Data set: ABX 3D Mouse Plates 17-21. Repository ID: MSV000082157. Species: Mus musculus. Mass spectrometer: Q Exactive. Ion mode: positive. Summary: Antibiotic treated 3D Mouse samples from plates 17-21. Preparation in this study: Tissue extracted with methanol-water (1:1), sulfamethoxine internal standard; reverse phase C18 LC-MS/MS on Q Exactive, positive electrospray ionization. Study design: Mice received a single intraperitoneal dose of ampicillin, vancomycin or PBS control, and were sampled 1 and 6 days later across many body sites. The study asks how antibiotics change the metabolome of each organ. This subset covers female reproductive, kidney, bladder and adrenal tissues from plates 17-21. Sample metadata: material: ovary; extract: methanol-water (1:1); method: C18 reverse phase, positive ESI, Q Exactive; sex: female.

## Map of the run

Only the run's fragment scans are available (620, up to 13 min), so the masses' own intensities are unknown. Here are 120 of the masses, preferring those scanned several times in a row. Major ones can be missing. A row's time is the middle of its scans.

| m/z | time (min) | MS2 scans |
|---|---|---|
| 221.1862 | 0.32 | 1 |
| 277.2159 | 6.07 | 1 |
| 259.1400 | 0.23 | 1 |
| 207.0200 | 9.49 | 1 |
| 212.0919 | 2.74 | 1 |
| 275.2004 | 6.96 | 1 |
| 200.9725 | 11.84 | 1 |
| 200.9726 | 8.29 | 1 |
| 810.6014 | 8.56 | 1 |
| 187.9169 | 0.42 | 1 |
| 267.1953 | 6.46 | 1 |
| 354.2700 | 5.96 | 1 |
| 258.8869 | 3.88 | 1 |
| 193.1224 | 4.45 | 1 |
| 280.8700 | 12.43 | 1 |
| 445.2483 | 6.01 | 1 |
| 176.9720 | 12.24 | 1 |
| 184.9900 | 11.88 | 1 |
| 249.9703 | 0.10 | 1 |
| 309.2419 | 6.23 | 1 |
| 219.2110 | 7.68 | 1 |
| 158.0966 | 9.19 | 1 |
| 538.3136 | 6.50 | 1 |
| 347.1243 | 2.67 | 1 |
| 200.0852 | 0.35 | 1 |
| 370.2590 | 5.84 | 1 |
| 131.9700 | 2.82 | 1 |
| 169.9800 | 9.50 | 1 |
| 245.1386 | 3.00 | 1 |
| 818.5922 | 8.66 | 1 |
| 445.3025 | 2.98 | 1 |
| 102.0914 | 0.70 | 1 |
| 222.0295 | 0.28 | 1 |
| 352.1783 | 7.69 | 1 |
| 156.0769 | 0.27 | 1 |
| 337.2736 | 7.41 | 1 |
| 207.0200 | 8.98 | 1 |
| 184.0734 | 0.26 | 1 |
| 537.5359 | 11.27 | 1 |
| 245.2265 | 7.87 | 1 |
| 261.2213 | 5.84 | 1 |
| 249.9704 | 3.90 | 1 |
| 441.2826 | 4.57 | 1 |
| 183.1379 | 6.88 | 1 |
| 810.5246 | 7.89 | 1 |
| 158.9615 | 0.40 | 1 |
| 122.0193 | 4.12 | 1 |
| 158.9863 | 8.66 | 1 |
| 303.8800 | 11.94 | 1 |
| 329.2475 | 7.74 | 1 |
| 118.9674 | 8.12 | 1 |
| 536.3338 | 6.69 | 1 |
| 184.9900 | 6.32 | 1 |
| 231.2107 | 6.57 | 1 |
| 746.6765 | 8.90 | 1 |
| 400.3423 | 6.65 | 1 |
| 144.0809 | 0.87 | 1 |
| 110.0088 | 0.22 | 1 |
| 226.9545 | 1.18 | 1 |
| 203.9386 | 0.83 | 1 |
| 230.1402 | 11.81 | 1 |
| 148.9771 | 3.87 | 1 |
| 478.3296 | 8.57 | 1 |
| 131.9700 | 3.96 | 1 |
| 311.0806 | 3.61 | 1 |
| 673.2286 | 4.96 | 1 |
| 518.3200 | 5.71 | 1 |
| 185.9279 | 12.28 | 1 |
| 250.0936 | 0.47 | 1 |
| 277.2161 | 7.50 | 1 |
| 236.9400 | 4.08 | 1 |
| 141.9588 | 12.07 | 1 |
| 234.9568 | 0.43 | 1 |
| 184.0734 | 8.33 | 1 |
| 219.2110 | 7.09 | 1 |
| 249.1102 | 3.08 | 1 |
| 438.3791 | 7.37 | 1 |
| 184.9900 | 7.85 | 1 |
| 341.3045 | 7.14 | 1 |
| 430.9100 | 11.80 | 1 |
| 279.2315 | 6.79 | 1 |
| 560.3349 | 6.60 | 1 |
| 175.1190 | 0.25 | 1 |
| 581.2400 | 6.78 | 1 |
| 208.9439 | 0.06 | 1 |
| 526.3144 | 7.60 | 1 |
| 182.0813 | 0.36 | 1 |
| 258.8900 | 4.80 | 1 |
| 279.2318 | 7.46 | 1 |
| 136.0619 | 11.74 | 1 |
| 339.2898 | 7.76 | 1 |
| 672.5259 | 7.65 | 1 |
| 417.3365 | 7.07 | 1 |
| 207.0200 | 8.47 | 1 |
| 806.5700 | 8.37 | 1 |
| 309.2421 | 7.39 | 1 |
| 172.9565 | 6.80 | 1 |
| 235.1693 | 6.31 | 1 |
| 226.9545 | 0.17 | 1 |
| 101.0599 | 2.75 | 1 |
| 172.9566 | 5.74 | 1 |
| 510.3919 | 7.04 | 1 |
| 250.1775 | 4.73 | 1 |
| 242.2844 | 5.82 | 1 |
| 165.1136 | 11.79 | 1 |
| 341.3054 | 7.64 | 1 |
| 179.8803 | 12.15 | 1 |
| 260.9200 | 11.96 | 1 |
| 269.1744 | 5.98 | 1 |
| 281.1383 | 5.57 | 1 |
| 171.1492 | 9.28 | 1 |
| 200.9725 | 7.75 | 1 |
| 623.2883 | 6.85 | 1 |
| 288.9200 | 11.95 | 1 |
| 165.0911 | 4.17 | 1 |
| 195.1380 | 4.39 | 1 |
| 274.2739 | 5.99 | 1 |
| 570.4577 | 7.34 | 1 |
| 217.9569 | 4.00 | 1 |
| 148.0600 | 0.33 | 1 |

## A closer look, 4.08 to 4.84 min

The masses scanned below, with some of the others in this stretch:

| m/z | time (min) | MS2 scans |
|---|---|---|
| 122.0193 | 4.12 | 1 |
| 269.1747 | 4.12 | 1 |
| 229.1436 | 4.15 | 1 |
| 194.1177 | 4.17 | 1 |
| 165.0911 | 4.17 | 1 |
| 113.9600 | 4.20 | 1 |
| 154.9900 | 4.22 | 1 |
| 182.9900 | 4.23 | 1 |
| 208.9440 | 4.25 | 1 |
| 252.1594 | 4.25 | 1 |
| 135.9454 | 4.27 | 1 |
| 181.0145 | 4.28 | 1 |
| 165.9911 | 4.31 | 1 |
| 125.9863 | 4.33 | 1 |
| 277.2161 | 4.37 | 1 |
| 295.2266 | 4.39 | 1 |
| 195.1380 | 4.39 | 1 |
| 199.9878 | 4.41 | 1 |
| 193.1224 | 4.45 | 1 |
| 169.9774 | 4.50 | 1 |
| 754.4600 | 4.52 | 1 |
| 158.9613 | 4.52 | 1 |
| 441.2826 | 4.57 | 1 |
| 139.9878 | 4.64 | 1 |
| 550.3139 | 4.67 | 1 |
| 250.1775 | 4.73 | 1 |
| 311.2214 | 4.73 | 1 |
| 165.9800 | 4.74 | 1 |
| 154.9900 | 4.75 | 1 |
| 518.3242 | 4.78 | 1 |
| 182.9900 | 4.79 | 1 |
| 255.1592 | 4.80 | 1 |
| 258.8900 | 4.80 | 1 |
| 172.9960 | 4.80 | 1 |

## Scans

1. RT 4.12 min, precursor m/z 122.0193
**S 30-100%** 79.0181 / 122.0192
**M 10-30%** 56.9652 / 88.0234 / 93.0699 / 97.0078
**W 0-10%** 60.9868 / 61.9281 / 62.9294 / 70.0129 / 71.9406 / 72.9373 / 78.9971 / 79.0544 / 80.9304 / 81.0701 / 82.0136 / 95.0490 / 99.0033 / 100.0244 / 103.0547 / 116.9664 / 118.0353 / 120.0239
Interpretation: Reads as inorganic or metal-containing ion. A better scan would help confirm this. Confidence 0.78.

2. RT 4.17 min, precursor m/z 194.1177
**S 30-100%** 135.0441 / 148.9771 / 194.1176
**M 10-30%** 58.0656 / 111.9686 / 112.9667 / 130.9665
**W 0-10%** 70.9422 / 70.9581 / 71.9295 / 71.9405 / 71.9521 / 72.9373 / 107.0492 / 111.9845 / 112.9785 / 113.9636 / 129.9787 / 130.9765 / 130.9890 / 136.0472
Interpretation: Tentatively (4-carboxyphenyl)methyl-trimethylazanium, C[N+](C)(C)Cc1ccc(C(=O)O)cc1 (C11H16NO2, [M]+).

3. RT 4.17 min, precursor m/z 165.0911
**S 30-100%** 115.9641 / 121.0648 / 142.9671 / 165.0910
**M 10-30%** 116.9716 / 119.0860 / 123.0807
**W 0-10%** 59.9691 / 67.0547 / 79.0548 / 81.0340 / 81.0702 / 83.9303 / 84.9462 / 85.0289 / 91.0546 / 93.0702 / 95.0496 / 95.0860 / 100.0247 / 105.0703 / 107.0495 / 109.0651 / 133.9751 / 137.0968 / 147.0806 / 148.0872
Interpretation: Composition C10H13O2+; not identified further. Much of the strong signal is not assigned to this ion.

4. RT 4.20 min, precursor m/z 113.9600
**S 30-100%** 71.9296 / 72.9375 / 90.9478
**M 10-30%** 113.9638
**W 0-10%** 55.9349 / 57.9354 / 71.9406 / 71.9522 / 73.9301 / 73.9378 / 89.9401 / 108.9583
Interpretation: Reads as inorganic or metal-containing ion. Confidence 0.80.

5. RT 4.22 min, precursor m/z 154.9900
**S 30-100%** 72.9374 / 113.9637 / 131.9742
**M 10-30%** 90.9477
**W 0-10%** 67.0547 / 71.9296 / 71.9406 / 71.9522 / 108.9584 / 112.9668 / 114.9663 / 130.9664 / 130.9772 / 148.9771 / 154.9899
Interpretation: Reads as inorganic or metal-containing ion. Confidence 0.80.

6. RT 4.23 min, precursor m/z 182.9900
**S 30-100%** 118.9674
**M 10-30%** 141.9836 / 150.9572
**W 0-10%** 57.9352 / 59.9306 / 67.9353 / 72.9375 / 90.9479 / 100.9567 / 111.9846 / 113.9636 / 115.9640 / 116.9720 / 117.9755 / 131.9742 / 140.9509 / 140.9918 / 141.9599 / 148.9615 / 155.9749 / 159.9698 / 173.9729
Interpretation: Reads as inorganic or metal-containing ion. Confidence 0.80.

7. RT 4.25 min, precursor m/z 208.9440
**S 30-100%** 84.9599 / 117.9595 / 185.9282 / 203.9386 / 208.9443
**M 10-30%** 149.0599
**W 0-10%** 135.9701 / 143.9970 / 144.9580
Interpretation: Reads as inorganic or metal-containing ion. Confidence 0.80.

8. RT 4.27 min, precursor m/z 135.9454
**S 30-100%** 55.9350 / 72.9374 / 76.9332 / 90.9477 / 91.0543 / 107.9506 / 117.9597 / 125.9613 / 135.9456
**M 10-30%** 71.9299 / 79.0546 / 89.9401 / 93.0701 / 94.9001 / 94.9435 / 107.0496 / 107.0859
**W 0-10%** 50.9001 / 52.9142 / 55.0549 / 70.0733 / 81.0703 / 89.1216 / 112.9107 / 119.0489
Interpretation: Reads as inorganic or metal-containing ion. Confidence 0.80.

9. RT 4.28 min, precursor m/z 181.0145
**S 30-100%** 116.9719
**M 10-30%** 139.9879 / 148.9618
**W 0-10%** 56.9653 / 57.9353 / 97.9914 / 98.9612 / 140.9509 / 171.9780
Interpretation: Reads as inorganic or metal-containing ion. Confidence 0.80.

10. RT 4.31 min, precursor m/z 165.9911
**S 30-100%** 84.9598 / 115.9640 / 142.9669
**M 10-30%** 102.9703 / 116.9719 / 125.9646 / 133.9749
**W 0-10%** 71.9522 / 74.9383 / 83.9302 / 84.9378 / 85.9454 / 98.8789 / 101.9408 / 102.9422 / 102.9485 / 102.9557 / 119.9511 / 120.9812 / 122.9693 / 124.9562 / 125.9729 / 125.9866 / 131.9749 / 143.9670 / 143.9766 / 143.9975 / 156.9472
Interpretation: Reads as inorganic or metal-containing ion. Confidence 0.80.

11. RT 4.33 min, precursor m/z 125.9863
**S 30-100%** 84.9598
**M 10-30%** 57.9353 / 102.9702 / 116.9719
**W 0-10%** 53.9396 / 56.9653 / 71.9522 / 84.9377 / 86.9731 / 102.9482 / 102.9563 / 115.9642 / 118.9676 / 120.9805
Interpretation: Reads as inorganic or metal-containing ion. Confidence 0.80.

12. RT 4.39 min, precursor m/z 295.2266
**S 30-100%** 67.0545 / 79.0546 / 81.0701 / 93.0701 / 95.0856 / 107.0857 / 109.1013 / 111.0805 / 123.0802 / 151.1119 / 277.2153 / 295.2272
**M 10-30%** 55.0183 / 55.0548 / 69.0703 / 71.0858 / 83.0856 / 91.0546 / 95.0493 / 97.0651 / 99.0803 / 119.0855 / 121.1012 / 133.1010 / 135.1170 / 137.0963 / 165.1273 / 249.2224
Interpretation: Composition C18H31O3+; not identified further. Confidence 1.00.
Annotated peaks:
  295.2272 C18H31O3+ (precursor)
  249.2224 C17H29O+ (loss of CH2O2)
  165.1273 C11H17O+
  151.1119 C10H15O+
  137.0963 C9H13O+
  135.1170 C10H15+
  133.1010 C10H13+
  123.0802 C8H11O+
  121.1012 C9H13+
  119.0855 C9H11+
  111.0805 C7H11O+
  109.1013 C8H13+
  107.0857 C8H11+
  99.0803 C6H11O+
  97.0651 C6H9O+
  95.0856 C7H11+
  95.0493 C6H7O+
  93.0701 C7H9+
  91.0546 C7H7+
  83.0856 C6H11+
  81.0701 C6H9+
  79.0546 C6H7+
  71.0858 C5H11+
  69.0703 C5H9+
  67.0545 C5H7+
  55.0548 C4H7+
  55.0183 C3H3O+

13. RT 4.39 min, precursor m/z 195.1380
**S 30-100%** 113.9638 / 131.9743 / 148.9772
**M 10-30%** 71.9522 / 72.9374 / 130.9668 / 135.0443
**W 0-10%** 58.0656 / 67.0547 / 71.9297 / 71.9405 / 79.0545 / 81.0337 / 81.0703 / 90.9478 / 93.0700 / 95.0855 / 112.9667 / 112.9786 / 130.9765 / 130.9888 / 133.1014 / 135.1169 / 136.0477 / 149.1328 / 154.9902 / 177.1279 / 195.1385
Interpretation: Likely formula C12H18O2 ([M+H]+, ion C12H19O2+). Much of the strong signal is not assigned to this ion.

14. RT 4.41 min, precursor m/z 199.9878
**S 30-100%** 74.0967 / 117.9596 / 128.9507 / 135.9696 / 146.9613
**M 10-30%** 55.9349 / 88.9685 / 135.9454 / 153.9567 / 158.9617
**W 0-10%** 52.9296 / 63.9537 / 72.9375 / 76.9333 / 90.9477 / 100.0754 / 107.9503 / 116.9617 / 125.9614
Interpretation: Reads as inorganic or metal-containing ion. Confidence 0.80.

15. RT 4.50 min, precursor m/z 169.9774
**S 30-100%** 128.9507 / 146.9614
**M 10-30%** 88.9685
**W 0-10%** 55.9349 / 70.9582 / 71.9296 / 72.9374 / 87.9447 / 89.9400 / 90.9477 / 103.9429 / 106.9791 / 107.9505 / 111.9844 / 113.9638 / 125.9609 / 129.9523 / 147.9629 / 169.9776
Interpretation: Reads as inorganic or metal-containing ion. Confidence 0.80.

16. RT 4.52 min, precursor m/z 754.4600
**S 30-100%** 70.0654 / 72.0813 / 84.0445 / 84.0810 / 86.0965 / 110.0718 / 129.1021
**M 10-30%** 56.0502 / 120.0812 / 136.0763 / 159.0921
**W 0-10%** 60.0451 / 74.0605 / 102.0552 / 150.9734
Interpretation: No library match. Formula candidates: C37H64N5O11+, score 0.09. Small ions: 159.0921 C10H11N2+, 136.0763 C8H10NO+, 129.1021 C6H13N2O+, 120.0812 C8H10N+, 110.0718 C5H8N3+, 102.0552 C4H8NO2+, 86.0965 C5H12N+, 84.0810 C5H10N+, 84.0445 C4H6NO+, 74.0605 C3H8NO+, 72.0813 C4H10N+, 70.0654 C4H8N+. Commonly read as 136.0763 (tyrosine immonium), 120.0812 (phenylalanine immonium), 110.0718 (histidine immonium), though other structures fit.

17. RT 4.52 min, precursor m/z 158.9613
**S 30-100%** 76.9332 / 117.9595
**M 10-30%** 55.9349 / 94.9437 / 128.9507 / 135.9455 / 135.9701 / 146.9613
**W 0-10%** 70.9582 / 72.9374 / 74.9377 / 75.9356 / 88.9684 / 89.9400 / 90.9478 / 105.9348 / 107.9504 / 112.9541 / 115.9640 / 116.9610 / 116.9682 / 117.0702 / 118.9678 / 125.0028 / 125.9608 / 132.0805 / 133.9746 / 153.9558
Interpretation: Reads as salt cluster ion. Confidence 0.80.

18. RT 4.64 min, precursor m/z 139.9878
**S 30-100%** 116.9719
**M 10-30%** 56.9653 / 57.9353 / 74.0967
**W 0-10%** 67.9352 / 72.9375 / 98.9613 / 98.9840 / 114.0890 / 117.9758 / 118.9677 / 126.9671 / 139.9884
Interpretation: Reads as inorganic or metal-containing ion. Confidence 0.80.

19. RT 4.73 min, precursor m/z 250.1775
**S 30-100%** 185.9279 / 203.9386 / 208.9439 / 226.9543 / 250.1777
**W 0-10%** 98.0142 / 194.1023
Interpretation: Reads as inorganic or metal-containing ion. Confidence 0.80.

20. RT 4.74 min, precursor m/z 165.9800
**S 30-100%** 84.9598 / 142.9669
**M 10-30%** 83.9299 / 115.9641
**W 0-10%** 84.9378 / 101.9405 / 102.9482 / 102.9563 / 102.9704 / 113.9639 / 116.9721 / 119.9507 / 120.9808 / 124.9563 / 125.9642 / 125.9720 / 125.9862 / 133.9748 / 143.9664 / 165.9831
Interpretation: Reads as inorganic or metal-containing ion. Confidence 0.80.

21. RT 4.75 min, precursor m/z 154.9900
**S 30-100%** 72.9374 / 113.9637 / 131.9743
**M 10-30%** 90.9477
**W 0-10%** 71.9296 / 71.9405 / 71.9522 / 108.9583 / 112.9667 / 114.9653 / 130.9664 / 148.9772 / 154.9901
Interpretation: Reads as inorganic or metal-containing ion. Confidence 0.80.

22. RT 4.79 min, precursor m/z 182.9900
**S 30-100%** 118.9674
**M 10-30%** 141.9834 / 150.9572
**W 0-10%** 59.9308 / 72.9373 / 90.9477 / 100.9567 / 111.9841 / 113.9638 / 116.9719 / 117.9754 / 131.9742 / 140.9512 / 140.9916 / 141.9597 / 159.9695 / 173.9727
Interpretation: Reads as inorganic or metal-containing ion. Confidence 0.80.

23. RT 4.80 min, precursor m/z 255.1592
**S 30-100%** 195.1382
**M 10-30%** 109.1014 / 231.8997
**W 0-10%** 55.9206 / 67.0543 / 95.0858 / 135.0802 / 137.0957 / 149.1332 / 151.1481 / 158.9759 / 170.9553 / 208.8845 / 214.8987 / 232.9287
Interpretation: Likely formula C14H22O4 ([M+H]+, ion C14H23O4+). A better scan would help confirm this. Confidence 0.76.
Ranked candidates for C14H22O4 [M+H]+:
  CC(=O)OC1CC2(C)C(OC(C)=O)CC1C2(C)C 0.16
  COC(=O)C1CCC2CC(C(=O)OC)CCC2C1 0.09
  CC(=O)OC1CC2CC(OC(C)=O)C1(C)C2(C)C 0.03
  not listed 0.72
Annotated peaks:
  195.1382 C12H19O2+ (loss of C2H4O2)
  151.1481 C11H19+
  149.1332 C11H17+
  137.0957 C9H13O+
  135.0802 C9H11O+
  109.1014 C8H13+
  95.0858 C7H11+
  67.0543 C5H7+

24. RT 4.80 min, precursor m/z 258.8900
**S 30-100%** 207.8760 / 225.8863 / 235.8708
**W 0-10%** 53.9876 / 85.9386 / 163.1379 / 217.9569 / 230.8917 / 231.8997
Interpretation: Reads as inorganic or metal-containing ion. Confidence 0.80.

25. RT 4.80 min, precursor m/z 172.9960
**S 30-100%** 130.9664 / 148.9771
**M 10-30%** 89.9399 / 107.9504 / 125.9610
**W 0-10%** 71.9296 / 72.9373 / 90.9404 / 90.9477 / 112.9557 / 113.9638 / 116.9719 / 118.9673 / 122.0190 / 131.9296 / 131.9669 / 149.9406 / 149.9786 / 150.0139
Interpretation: Reads as inorganic or metal-containing ion. Confidence 0.80.

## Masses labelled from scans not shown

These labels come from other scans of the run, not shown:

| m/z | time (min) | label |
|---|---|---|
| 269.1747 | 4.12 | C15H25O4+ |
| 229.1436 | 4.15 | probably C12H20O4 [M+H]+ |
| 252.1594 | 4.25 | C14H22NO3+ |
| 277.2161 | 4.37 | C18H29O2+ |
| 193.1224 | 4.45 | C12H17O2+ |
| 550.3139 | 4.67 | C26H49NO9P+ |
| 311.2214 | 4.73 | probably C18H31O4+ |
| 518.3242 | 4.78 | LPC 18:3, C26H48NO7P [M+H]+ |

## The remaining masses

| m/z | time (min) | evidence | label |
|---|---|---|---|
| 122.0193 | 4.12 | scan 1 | probably an inorganic or metal-containing ion |
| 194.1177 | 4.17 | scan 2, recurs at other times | tentatively (4-carboxyphenyl)methyl-trimethylazanium, C11H16NO2 [M]+, usually a lab contaminant (perhaps background, or a peak's tail) |
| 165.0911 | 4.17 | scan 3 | probably C10H13O2+ (the spectrum may be mixed) |
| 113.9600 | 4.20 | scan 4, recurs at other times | probably an inorganic or metal-containing ion (perhaps background, or a peak's tail) |
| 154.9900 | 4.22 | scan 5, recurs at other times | probably an inorganic or metal-containing ion (perhaps background, or a peak's tail) |
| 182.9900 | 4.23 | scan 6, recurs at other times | probably an inorganic or metal-containing ion (perhaps background, or a peak's tail) |
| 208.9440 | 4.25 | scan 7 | probably an inorganic or metal-containing ion |
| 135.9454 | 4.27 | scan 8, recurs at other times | probably an inorganic or metal-containing ion (perhaps background, or a peak's tail) |
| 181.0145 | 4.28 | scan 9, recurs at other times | probably an inorganic or metal-containing ion (perhaps background, or a peak's tail) |
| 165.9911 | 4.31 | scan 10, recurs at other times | probably an inorganic or metal-containing ion (perhaps background, or a peak's tail) |
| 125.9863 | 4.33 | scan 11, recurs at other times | probably an inorganic or metal-containing ion (perhaps background, or a peak's tail) |
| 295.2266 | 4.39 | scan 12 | C18H31O3+ |
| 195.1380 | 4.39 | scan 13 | probably C12H18O2 [M+H]+ (the spectrum may be mixed) |
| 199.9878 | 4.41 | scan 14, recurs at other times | probably an inorganic or metal-containing ion (perhaps background, or a peak's tail) |
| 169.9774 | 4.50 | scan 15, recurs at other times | probably an inorganic or metal-containing ion (perhaps background, or a peak's tail) |
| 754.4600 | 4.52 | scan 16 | no label |
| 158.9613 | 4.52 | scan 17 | probably a salt cluster ion |
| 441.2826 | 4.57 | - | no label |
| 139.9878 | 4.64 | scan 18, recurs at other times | probably an inorganic or metal-containing ion (perhaps background, or a peak's tail) |
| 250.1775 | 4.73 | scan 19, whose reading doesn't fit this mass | no label |
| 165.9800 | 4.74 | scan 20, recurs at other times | probably an inorganic or metal-containing ion (perhaps background, or a peak's tail) |
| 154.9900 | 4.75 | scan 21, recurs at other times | probably an inorganic or metal-containing ion (perhaps background, or a peak's tail) |
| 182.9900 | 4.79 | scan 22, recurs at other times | probably an inorganic or metal-containing ion (perhaps background, or a peak's tail) |
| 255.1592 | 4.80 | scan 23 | probably C14H22O4 [M+H]+ |
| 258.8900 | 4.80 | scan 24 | probably an inorganic or metal-containing ion |
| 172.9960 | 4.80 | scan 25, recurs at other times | probably an inorganic or metal-containing ion (perhaps background, or a peak's tail) |